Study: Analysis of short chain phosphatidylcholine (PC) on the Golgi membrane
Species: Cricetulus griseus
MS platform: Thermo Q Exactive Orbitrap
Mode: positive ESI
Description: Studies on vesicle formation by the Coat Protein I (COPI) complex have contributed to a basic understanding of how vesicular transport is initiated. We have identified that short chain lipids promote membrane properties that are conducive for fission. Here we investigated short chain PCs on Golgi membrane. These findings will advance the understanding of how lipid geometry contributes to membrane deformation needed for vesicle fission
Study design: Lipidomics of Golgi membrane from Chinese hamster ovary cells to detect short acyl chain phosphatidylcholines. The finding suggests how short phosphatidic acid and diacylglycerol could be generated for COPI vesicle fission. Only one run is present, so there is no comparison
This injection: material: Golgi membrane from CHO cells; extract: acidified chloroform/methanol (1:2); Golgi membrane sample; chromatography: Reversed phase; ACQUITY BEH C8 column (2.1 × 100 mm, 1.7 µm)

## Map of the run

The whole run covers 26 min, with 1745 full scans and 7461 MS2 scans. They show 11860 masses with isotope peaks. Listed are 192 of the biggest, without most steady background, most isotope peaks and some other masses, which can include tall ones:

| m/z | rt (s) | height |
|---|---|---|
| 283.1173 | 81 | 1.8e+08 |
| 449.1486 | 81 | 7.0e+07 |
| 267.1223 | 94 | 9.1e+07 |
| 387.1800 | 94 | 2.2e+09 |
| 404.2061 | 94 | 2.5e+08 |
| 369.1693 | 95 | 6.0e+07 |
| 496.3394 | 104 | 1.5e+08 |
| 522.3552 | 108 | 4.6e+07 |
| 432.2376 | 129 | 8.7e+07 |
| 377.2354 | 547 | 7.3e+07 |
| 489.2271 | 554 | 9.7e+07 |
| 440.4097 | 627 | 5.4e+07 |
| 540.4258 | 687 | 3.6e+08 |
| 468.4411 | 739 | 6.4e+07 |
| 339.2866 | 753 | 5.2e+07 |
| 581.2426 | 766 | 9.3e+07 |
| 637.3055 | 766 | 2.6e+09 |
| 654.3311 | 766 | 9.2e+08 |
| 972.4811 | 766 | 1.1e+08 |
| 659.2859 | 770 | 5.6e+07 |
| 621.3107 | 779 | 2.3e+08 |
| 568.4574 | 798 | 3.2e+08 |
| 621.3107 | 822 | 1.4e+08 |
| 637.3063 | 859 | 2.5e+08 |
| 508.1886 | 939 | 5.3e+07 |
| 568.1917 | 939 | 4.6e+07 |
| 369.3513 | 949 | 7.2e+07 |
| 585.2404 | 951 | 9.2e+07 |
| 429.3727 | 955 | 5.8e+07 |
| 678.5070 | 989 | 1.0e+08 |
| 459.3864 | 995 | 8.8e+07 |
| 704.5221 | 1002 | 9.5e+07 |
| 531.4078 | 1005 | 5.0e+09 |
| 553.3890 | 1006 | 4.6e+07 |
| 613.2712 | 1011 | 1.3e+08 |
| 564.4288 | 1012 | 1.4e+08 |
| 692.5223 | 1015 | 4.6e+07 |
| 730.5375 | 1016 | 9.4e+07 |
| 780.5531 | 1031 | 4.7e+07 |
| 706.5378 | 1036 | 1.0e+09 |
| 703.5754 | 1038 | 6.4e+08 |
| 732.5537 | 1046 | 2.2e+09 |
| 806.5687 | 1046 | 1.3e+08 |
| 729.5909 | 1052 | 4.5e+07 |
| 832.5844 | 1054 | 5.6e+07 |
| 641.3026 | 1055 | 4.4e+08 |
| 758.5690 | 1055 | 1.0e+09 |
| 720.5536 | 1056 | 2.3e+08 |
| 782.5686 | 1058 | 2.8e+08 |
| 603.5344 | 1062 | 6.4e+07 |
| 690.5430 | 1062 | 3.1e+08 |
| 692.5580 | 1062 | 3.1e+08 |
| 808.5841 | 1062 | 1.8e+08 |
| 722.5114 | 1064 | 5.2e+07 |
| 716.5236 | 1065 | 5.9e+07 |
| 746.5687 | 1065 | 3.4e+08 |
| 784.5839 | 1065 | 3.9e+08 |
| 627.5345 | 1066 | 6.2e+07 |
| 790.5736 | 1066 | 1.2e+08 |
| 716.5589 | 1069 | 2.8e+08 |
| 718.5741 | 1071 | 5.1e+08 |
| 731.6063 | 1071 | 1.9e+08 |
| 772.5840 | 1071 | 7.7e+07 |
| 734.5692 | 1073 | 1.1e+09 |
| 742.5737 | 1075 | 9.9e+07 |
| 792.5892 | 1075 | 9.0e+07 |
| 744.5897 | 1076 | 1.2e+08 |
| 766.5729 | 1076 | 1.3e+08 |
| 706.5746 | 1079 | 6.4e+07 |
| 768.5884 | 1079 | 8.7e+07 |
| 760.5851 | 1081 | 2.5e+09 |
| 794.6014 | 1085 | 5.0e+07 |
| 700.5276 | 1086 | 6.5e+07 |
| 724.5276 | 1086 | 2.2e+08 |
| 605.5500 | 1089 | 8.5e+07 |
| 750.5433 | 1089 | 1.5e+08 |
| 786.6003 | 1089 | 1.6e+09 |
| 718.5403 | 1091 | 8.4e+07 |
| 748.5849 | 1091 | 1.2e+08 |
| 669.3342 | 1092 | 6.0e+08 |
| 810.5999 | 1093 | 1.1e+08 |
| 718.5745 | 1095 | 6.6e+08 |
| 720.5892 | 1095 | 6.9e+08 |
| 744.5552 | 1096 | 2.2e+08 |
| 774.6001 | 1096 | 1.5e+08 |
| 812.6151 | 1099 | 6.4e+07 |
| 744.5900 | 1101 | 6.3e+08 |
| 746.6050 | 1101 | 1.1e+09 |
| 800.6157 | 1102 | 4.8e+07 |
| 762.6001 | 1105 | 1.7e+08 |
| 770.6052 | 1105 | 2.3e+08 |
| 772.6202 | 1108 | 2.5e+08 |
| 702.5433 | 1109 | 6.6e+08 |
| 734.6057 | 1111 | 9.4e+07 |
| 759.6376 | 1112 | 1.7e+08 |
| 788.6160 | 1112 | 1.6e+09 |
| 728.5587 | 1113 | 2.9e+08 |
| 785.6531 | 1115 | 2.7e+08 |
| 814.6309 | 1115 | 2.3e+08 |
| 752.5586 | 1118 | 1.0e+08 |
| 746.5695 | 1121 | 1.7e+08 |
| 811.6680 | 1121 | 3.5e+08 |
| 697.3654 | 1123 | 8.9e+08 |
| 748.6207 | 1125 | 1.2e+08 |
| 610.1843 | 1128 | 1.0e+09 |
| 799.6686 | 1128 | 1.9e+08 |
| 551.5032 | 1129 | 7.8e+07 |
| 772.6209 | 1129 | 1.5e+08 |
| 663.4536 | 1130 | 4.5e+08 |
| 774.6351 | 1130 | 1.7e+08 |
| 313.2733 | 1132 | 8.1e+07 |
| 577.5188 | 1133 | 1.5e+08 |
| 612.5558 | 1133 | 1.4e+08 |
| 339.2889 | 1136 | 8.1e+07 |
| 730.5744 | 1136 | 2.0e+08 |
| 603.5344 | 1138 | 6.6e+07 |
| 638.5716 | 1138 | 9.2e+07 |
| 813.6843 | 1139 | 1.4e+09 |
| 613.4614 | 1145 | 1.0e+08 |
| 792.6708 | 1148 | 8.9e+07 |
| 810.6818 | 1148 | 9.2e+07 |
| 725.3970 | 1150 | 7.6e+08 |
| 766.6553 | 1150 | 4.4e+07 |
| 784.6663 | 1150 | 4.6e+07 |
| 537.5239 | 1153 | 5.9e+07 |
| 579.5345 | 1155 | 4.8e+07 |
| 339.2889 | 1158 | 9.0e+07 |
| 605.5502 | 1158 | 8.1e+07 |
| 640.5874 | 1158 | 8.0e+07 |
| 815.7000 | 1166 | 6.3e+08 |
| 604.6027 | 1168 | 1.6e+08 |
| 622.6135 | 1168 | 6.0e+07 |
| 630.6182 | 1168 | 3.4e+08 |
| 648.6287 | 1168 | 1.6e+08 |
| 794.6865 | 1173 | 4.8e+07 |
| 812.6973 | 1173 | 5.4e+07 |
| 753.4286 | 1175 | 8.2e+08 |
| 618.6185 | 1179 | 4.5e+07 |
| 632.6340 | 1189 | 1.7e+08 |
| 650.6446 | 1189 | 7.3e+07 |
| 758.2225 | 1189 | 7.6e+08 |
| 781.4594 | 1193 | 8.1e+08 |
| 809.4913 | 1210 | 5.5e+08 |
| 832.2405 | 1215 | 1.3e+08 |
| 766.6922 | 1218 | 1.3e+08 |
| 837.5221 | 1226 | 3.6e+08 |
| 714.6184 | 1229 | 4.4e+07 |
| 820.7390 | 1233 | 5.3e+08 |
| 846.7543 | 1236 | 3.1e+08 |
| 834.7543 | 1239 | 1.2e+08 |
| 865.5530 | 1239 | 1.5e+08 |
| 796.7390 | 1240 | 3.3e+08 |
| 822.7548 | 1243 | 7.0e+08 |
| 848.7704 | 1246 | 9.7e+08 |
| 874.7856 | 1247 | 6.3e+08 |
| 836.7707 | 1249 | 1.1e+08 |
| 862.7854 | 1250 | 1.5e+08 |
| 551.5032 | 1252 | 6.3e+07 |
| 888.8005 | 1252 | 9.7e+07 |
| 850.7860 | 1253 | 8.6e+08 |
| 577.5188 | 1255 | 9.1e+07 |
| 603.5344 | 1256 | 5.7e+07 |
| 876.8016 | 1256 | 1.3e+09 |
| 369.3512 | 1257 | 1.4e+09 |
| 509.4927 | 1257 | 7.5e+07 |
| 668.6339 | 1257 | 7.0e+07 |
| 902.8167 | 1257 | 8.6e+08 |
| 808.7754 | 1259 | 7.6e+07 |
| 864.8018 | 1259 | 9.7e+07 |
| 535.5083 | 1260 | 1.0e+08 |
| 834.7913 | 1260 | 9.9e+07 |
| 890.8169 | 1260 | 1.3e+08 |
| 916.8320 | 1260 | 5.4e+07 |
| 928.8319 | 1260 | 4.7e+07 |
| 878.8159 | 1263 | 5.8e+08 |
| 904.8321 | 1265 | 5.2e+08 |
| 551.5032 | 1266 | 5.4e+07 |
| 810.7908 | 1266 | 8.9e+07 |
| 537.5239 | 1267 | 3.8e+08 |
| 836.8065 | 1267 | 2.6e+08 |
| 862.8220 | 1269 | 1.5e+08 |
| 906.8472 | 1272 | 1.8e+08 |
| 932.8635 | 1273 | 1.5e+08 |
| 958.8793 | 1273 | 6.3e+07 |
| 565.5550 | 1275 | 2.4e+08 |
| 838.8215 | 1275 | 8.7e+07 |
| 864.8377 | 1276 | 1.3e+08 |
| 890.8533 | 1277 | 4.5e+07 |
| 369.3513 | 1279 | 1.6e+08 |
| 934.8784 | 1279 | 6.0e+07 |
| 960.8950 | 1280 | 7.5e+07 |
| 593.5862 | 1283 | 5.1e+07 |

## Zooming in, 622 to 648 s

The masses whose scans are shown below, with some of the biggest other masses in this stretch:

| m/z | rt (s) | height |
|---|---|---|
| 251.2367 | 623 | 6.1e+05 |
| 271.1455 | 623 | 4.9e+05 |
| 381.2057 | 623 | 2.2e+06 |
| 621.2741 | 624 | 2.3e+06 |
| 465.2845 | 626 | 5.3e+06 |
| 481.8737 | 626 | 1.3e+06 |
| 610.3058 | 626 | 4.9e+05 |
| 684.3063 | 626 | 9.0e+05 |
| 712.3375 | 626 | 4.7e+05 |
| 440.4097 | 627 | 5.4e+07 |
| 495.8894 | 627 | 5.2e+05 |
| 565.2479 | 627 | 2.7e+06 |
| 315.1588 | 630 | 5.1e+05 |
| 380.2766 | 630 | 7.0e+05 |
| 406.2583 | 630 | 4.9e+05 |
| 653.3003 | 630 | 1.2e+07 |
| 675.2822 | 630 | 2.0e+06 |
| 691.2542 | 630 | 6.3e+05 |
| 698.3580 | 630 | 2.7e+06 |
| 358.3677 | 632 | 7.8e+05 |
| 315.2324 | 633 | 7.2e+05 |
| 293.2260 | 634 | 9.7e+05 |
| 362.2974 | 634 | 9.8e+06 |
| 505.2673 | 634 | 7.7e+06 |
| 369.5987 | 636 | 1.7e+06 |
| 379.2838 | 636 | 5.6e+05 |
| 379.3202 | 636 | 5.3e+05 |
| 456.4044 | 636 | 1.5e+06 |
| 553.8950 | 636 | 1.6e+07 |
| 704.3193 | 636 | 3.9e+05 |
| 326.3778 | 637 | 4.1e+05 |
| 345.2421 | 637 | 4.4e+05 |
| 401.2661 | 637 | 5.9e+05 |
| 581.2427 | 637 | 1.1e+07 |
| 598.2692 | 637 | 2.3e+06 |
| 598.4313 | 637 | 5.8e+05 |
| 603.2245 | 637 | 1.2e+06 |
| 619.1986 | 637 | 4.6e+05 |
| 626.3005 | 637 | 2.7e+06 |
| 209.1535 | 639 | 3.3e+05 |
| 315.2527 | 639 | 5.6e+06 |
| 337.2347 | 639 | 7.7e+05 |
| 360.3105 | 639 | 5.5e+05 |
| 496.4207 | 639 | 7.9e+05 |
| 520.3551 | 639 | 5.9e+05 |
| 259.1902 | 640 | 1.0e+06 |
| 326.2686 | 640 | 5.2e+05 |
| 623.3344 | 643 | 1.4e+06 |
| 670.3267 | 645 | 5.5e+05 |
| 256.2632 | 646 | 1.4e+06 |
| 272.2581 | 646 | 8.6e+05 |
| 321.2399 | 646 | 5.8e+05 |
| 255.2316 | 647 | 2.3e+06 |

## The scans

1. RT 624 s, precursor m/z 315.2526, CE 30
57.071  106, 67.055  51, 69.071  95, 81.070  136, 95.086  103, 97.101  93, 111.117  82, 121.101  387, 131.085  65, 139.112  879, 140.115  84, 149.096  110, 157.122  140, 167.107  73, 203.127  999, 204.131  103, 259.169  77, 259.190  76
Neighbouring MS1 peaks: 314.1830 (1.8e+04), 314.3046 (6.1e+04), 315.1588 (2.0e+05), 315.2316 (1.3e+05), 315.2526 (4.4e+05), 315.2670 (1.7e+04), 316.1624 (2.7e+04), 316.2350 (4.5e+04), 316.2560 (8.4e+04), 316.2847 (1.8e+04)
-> [M+H]+, C18H34O4, CCCCOC(=O)CCCCCCCCC(=O)OCCCC, Dibutyl sebacate [level 2].
Peak formulas, by exact mass: 57.071 C4H9+ (*CCCC); 67.055 C5H7+; 69.071 C5H9+; 81.070 C6H9+; 95.086 C7H11+; 97.101 C7H13+; 111.117 C8H15+; 121.101 C9H13+; 131.085 C10H11+; 139.112 C9H15O+; 149.096 C10H13O+; 157.122 C9H17O2+ (*CCCCC(=O)OCCCC); 167.107 C10H15O2+; 203.127 C10H19O4+; 259.190 C14H27O4+ (*OC(=O)CCCCCCCCC(=O)OCCCC)

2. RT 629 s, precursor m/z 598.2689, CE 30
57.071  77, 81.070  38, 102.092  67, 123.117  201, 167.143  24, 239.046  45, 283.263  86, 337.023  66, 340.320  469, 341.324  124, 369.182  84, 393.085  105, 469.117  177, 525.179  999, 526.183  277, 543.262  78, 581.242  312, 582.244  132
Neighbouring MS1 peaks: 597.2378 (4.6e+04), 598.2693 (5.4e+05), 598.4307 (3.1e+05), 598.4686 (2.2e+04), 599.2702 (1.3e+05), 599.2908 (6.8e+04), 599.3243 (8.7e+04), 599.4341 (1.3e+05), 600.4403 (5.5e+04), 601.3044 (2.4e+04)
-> Losses from the precursor: NH3 to 581.242. Low-mass fragments fit 102.092 C5H12NO+.

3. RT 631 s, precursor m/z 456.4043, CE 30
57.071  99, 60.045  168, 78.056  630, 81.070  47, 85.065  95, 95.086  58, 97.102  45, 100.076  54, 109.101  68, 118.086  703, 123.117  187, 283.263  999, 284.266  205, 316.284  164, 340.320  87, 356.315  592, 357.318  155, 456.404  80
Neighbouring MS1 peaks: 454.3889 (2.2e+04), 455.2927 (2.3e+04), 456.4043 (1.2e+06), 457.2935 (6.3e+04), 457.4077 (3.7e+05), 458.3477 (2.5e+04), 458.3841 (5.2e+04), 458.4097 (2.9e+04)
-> Ion formula C27H54NO4+; adduct and structure open.

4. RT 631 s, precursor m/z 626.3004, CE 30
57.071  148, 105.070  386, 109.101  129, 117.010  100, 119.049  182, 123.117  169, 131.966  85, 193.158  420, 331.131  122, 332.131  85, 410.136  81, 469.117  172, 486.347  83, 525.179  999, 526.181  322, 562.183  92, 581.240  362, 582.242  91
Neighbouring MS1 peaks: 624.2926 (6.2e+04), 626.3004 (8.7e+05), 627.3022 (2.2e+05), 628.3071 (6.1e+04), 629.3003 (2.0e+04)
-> Low-mass fragments fit 109.101 C8H13+, 105.070 C8H9+.

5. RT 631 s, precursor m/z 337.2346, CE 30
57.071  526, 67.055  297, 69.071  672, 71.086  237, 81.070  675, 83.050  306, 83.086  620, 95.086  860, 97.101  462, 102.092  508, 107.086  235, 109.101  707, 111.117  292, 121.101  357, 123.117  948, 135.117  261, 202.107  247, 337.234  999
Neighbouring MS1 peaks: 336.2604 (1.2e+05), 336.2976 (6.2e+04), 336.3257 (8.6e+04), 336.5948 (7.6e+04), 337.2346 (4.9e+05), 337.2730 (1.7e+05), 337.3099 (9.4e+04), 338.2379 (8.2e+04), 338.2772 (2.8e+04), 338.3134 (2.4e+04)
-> Comes out with scan 1, and the two masses fit one molecule, C18H34O4, as [M+H]+ there and [M+Na]+ here. Likely Dibutyl sebacate, CCCCOC(=O)CCCCCCCCC(=O)OCCCC (C18H34O4, [M+Na]+). Estimated probability 0.83. Likely class: Fatty Acyls. This ion alone may not settle the call.
Peak formulas, by exact mass: 57.071 C4H9+ (*CCCC); 67.055 C5H7+; 69.071 C5H9+; 71.086 C5H11+; 81.070 C6H9+; 83.050 C5H7O+; 83.086 C6H11+; 95.086 C7H11+; 97.101 C7H13+; 107.086 C8H11+; 109.101 C8H13+; 111.117 C8H15+; 121.101 C9H13+; 135.117 C10H15+; 337.234 C18H34NaO4+ (precursor)

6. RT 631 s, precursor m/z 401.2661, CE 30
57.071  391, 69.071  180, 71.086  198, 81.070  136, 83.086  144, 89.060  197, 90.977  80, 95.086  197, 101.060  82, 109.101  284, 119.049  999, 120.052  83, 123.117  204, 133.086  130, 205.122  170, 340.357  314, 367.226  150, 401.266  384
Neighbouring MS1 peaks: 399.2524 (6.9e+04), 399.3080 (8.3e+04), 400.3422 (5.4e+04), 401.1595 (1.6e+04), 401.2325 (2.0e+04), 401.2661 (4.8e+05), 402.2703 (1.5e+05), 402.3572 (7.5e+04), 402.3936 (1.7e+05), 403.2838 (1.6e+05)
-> Low-mass fragments fit 109.101 C8H13+, 101.060 C5H9O2+, 95.086 C7H11+, 89.060 C4H9O2+, 83.086 C6H11+, 81.070 C6H9+, 71.086 C5H11+, 69.071 C5H9+. Possible markers: 89.060 (polyethylene glycol unit).

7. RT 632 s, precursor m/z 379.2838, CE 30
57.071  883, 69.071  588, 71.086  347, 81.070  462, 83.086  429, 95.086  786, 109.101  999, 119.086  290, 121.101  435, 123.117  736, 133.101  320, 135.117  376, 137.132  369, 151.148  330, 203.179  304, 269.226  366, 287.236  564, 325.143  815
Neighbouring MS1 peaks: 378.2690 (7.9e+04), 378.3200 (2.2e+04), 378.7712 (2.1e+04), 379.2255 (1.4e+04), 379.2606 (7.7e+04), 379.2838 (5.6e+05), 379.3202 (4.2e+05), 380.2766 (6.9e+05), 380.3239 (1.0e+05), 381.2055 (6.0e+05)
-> Ion C21H40NaO4+, likely [M+Na]+ of C21H40O4; structure open. Estimated probability 0.81.
Peak formulas, by exact mass: 57.071 C4H9+; 69.071 C5H9+; 71.086 C5H11+; 81.070 C6H9+; 83.086 C6H11+; 95.086 C7H11+; 109.101 C8H13+; 119.086 C9H11+; 121.101 C9H13+; 133.101 C10H13+; 135.117 C10H15+; 137.132 C10H17+; 151.148 C11H19+; 203.179 C15H23+

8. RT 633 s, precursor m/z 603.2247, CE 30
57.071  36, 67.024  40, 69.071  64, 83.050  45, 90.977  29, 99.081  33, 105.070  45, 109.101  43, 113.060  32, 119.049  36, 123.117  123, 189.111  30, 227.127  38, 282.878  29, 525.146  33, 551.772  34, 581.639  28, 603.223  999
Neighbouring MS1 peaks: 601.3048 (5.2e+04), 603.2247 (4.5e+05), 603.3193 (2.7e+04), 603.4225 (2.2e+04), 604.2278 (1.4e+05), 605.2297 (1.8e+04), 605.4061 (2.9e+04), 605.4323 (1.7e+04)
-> Low-mass fragments fit 113.060 C6H9O2+, 109.101 C8H13+, 105.070 C8H9+, 99.081 C6H11O+, 83.050 C5H7O+, 69.071 C5H9+, 57.071 C4H9+. Tentative formulas, best first: C19H41N4NaO14P+, score 0.15.

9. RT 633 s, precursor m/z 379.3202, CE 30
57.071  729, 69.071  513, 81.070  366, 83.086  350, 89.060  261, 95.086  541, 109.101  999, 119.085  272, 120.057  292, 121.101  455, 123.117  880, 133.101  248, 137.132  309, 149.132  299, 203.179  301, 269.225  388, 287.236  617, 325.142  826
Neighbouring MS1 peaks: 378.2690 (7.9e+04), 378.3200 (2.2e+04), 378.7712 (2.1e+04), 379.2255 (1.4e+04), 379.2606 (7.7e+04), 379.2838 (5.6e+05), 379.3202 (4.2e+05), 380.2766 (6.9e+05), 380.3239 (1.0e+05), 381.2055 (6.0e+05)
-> Ion formula probably C24H43O3+. Estimated probability 0.59. The spectrum may be mixed.
Peak formulas, by exact mass: 57.071 C4H9+; 69.071 C5H9+; 81.070 C6H9+; 83.086 C6H11+; 95.086 C7H11+; 109.101 C8H13+; 119.085 C9H11+; 120.057 C8H8O+•; 121.101 C9H13+; 133.101 C10H13+; 137.132 C10H17+; 149.132 C11H17+; 203.179 C15H23+

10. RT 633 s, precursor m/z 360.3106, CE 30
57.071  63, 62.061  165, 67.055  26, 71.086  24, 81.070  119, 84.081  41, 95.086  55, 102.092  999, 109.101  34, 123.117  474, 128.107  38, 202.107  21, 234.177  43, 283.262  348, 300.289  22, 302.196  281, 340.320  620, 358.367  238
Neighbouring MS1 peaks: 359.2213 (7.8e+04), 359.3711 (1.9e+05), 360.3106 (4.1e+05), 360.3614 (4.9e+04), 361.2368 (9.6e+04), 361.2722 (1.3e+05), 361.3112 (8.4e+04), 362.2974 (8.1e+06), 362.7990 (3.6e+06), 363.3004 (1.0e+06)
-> Ion formula probably C20H42NO4+. Estimated probability 0.51.
Peak formulas, by exact mass: 57.071 C4H9+; 81.070 C6H9+; 95.086 C7H11+

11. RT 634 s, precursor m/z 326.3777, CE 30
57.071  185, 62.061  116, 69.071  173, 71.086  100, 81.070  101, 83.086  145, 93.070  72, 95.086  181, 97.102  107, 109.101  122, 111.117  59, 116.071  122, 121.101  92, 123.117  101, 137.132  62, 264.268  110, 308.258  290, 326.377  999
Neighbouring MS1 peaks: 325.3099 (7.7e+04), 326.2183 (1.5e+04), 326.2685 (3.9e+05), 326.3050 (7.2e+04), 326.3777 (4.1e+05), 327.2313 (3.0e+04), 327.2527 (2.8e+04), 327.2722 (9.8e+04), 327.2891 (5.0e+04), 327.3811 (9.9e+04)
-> Ion formula probably C22H48N+. The call may need more than this one scan. The spectrum may be mixed.

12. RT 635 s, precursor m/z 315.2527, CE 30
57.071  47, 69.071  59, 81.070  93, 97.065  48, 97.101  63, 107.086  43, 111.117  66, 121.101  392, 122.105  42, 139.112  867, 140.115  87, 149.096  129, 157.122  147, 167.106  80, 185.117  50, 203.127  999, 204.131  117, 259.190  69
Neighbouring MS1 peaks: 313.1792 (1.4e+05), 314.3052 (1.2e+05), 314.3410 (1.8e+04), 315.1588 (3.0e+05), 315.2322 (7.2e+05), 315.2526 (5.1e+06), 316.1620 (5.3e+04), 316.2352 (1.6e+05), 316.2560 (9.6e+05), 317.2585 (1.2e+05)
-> Dibutyl sebacate, C18H34O4, [M+H]+, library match (level 2). SMILES CCCCOC(=O)CCCCCCCCC(=O)OCCCC.
Peak formulas, by exact mass: 57.071 C4H9+ (*CCCC); 69.071 C5H9+; 81.070 C6H9+; 97.065 C6H9O+; 97.101 C7H13+; 107.086 C8H11+; 111.117 C8H15+; 121.101 C9H13+; 139.112 C9H15O+; 149.096 C10H13O+; 157.122 C9H17O2+ (*CCCCC(=O)OCCCC); 167.106 C10H15O2+; 185.117 C10H17O3+; 203.127 C10H19O4+

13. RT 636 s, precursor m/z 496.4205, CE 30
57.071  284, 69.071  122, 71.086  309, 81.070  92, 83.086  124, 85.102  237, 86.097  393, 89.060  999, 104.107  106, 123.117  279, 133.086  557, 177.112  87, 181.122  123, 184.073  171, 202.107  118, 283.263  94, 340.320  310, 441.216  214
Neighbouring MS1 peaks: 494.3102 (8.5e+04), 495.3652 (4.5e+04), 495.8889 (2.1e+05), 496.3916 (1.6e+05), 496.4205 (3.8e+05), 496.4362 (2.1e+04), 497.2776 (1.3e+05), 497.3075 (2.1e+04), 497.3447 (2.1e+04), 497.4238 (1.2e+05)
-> Ion formula probably C26H58NO7+. Estimated probability 0.75. The spectrum may be mixed.
Peak formulas, by exact mass: 57.071 C4H9+; 69.071 C5H9+; 71.086 C5H11+; 81.070 C6H9+; 83.086 C6H11+; 85.102 C6H13+; 181.122 C11H17O2+; 202.107 C9H16NO4+

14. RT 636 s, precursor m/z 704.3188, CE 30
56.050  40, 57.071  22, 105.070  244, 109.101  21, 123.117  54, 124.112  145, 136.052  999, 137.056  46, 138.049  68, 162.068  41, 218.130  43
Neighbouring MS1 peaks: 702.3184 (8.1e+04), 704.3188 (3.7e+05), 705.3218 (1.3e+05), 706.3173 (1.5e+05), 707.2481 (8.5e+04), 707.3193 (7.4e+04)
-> Low-mass fragments fit 124.112 C8H14N+, 105.070 C8H9+.

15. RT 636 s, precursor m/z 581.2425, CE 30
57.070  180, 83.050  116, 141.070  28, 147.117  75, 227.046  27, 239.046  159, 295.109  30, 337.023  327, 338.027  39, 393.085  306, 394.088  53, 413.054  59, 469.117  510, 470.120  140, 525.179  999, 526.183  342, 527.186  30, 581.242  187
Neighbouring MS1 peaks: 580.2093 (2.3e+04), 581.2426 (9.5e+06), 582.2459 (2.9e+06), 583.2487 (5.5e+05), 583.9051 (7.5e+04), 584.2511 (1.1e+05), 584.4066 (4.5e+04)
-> Low-mass fragments fit 147.117 C11H15+, 83.050 C5H7O+, 57.070 C4H9+.

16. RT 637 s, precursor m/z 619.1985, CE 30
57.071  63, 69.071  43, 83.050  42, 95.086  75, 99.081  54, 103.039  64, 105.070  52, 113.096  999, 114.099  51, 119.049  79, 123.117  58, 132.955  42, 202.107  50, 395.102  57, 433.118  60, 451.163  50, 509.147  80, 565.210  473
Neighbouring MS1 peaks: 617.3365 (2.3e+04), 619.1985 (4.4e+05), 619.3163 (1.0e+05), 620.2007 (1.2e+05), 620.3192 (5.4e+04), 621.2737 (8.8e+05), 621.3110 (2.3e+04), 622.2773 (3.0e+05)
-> Low-mass fragments fit 113.096 C7H13O+, 105.070 C8H9+, 103.039 C4H7O3+, 99.081 C6H11O+, 95.086 C7H11+.

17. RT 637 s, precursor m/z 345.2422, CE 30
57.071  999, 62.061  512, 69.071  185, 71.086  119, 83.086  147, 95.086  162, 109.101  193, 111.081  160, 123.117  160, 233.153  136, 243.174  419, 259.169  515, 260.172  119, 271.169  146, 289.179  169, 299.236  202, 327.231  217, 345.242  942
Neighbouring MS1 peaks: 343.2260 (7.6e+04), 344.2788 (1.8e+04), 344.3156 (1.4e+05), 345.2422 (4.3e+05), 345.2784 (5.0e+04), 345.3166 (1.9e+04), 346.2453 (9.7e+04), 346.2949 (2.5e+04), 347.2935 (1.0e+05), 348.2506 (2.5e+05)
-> Ion C22H33O3+, likely [M+H]+ of C22H32O3; structure open. Estimated probability 0.84.
Peak formulas, by exact mass: 57.071 C4H9+; 69.071 C5H9+; 71.086 C5H11+; 83.086 C6H11+; 95.086 C7H11+; 109.101 C8H13+; 111.081 C7H11O+; 233.153 C15H21O2+; 259.169 C17H23O2+ (C5H10O lost); 271.169 C18H23O2+ (C4H10O lost); 345.242 C22H33O3+ (precursor)

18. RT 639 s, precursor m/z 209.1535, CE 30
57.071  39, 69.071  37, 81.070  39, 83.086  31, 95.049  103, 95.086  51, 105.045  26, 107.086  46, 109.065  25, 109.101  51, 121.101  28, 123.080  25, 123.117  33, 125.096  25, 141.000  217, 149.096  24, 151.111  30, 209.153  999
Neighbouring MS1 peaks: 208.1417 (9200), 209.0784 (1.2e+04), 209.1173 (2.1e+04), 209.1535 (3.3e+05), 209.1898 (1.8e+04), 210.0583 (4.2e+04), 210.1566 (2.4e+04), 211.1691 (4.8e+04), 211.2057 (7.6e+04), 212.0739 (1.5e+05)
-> Ion C13H21O2+, likely [M+H]+ of C13H20O2; structure open. Estimated probability 0.86.
Peak formulas, by exact mass: 57.071 C4H9+; 69.071 C5H9+; 81.070 C6H9+; 83.086 C6H11+; 95.049 C6H7O+; 95.086 C7H11+; 107.086 C8H11+; 109.065 C7H9O+; 109.101 C8H13+; 121.101 C9H13+ (C4H8O2 lost); 123.080 C8H11O+ (C5H10O lost); 125.096 C8H13O+ (C5H8O lost); 149.096 C10H13O+ (C3H8O lost); 151.111 C10H15O+ (C3H6O lost); 209.153 C13H21O2+ (precursor)

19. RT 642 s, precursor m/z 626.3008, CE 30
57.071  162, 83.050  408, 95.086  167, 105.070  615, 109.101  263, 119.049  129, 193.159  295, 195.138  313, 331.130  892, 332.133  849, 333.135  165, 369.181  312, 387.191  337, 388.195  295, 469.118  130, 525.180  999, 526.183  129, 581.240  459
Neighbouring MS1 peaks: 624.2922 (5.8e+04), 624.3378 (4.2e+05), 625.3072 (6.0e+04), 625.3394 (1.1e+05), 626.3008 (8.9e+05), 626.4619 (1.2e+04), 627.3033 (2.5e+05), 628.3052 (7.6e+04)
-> Low-mass fragments fit 109.101 C8H13+, 105.070 C8H9+, 95.086 C7H11+, 83.050 C5H7O+.

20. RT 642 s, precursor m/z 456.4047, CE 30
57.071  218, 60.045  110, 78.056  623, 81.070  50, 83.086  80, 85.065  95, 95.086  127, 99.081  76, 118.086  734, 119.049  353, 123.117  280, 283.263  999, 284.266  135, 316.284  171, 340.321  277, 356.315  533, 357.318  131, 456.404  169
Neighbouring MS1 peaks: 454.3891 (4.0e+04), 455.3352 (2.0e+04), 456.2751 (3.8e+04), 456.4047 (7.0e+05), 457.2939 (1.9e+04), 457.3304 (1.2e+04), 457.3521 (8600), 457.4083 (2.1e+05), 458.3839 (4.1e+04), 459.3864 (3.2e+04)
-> Ion formula C27H54NO4+; adduct and structure open. Estimated probability 0.93.
Peak formulas, by exact mass: 57.071 C4H9+; 60.045 C2H6NO+; 78.056 C2H8NO2+; 81.070 C6H9+; 83.086 C6H11+; 85.065 C5H9O+; 95.086 C7H11+; 99.081 C6H11O+; 118.086 C5H12NO2+; 119.049 C8H7O+; 283.263 C18H35O2+; 340.321 C21H42NO2+; 456.404 C27H54NO4+ (precursor)

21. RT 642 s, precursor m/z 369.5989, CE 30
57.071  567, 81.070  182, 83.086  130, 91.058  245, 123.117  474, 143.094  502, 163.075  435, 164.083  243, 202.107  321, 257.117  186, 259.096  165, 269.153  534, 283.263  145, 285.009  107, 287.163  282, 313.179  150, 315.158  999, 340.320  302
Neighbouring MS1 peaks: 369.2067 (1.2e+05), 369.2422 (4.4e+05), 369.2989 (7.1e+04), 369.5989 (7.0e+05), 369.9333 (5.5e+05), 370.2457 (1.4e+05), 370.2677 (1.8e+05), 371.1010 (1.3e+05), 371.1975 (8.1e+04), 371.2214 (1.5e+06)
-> Low-mass fragments fit 83.086 C6H11+, 81.070 C6H9+. The spectrum may be mixed.

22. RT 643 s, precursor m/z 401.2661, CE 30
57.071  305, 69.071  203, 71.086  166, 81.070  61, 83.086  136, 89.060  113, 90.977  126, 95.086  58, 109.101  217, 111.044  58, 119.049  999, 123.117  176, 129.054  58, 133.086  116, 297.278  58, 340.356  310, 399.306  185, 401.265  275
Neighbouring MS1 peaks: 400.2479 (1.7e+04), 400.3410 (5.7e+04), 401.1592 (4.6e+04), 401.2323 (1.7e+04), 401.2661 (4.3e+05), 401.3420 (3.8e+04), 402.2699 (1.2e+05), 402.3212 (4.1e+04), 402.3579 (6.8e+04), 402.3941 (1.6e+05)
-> Elutes with scan 7, and together they fit one molecule, C21H40O4, as [M+Na]+ there and [M+2Na-H]+ here. Going by this scan only: Ion formula probably C23H38NaO4+. This ion alone may not settle the call. Estimated probability 0.81.
Peak formulas, by exact mass: 57.071 C4H9+; 69.071 C5H9+; 71.086 C5H11+; 81.070 C6H9+; 83.086 C6H11+; 95.086 C7H11+; 109.101 C8H13+; 111.044 C6H7O2+; 119.049 C8H7O+; 129.054 C6H9O3+; 401.265 C23H38NaO4+ (precursor)

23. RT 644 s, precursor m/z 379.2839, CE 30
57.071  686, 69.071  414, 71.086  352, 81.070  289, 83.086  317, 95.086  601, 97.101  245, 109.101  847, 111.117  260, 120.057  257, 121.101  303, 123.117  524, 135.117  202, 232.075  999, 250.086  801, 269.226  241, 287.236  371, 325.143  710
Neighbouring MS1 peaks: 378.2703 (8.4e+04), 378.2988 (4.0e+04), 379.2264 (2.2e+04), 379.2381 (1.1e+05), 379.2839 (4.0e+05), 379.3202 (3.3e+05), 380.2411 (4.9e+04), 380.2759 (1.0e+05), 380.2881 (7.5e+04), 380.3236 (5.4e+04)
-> Ion formula probably C23H39O4+. Estimated probability 0.82. The spectrum may be mixed.
Peak formulas, by exact mass: 57.071 C4H9+; 69.071 C5H9+; 71.086 C5H11+; 81.070 C6H9+; 83.086 C6H11+; 95.086 C7H11+; 97.101 C7H13+; 109.101 C8H13+; 111.117 C8H15+; 120.057 C8H8O+•; 121.101 C9H13+; 135.117 C10H15+; 269.226 C20H29+; 287.236 C20H31O+ (C3H8O3 lost)

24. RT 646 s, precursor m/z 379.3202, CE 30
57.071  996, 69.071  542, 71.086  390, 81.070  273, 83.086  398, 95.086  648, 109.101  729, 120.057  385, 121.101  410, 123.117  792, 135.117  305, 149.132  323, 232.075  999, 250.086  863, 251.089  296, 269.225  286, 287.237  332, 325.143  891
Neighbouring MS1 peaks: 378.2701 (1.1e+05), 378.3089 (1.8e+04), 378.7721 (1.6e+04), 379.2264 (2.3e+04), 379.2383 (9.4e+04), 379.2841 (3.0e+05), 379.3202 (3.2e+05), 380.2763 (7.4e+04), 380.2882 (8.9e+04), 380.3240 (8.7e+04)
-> Ion formula probably C24H43O3+. Estimated probability 0.73. The spectrum may be mixed.
Peak formulas, by exact mass: 57.071 C4H9+; 69.071 C5H9+; 71.086 C5H11+; 81.070 C6H9+; 83.086 C6H11+; 95.086 C7H11+; 109.101 C8H13+; 120.057 C8H8O+•; 121.101 C9H13+; 135.117 C10H15+; 149.132 C11H17+

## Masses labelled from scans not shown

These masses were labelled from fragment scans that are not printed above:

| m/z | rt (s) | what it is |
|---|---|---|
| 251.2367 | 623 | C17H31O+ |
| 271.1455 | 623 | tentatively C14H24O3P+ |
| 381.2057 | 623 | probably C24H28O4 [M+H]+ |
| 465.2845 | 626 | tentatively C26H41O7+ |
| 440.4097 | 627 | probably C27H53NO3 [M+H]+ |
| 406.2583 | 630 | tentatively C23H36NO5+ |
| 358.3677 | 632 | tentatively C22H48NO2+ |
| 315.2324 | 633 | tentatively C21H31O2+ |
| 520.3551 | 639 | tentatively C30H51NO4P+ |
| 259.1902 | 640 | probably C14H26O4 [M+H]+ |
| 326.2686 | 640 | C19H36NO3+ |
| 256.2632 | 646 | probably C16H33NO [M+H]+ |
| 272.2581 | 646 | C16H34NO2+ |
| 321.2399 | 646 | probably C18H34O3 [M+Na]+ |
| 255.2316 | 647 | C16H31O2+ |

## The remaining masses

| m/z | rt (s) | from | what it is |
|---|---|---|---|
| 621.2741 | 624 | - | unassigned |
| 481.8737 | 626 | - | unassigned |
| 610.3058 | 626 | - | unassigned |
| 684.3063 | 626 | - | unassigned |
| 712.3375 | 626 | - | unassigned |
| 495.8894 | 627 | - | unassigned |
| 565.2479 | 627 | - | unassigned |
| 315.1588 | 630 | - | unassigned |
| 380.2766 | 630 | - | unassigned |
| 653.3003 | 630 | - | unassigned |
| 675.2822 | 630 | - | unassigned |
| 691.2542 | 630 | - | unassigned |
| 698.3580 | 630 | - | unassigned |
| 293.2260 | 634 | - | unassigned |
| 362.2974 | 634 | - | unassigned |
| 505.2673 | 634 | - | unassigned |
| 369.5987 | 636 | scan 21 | unassigned |
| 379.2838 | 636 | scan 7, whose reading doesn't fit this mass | unassigned |
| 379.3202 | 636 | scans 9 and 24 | tentatively C24H43O3+ (the spectrum may be mixed) |
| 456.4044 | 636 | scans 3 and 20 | probably C27H54NO4+ |
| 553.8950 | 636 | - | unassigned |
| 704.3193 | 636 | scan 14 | unassigned |
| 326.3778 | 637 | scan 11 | tentatively C22H48N+ (the spectrum may be mixed) |
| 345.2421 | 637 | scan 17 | probably C22H32O3 [M+H]+ |
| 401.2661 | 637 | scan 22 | tentatively C23H38NaO4+ |
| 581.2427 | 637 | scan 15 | unassigned |
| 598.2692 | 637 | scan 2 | unassigned |
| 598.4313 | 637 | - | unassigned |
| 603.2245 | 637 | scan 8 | unassigned |
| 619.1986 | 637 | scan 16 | unassigned |
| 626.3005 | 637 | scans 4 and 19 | unassigned |
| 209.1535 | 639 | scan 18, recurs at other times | probably C13H20O2 [M+H]+ (perhaps background, or a peak's tail) |
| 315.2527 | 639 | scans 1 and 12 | putatively Dibutyl sebacate, C18H34O4 [M+H]+, usually a lab contaminant |
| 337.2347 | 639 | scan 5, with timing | probably [M+Na]+ of the molecule that gives 315.2527 (putatively Dibutyl sebacate), usually a lab contaminant |
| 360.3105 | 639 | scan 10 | tentatively C20H42NO4+ |
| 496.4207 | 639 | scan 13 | tentatively C26H58NO7+ (the spectrum may be mixed) |
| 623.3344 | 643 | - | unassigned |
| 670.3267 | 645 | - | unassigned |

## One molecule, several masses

- At 639 s, 2 masses probably come from one molecule, putatively Dibutyl sebacate (C18H34O4), usually a lab contaminant: 315.2527 [M+H]+ and 337.2347 [M+Na]+.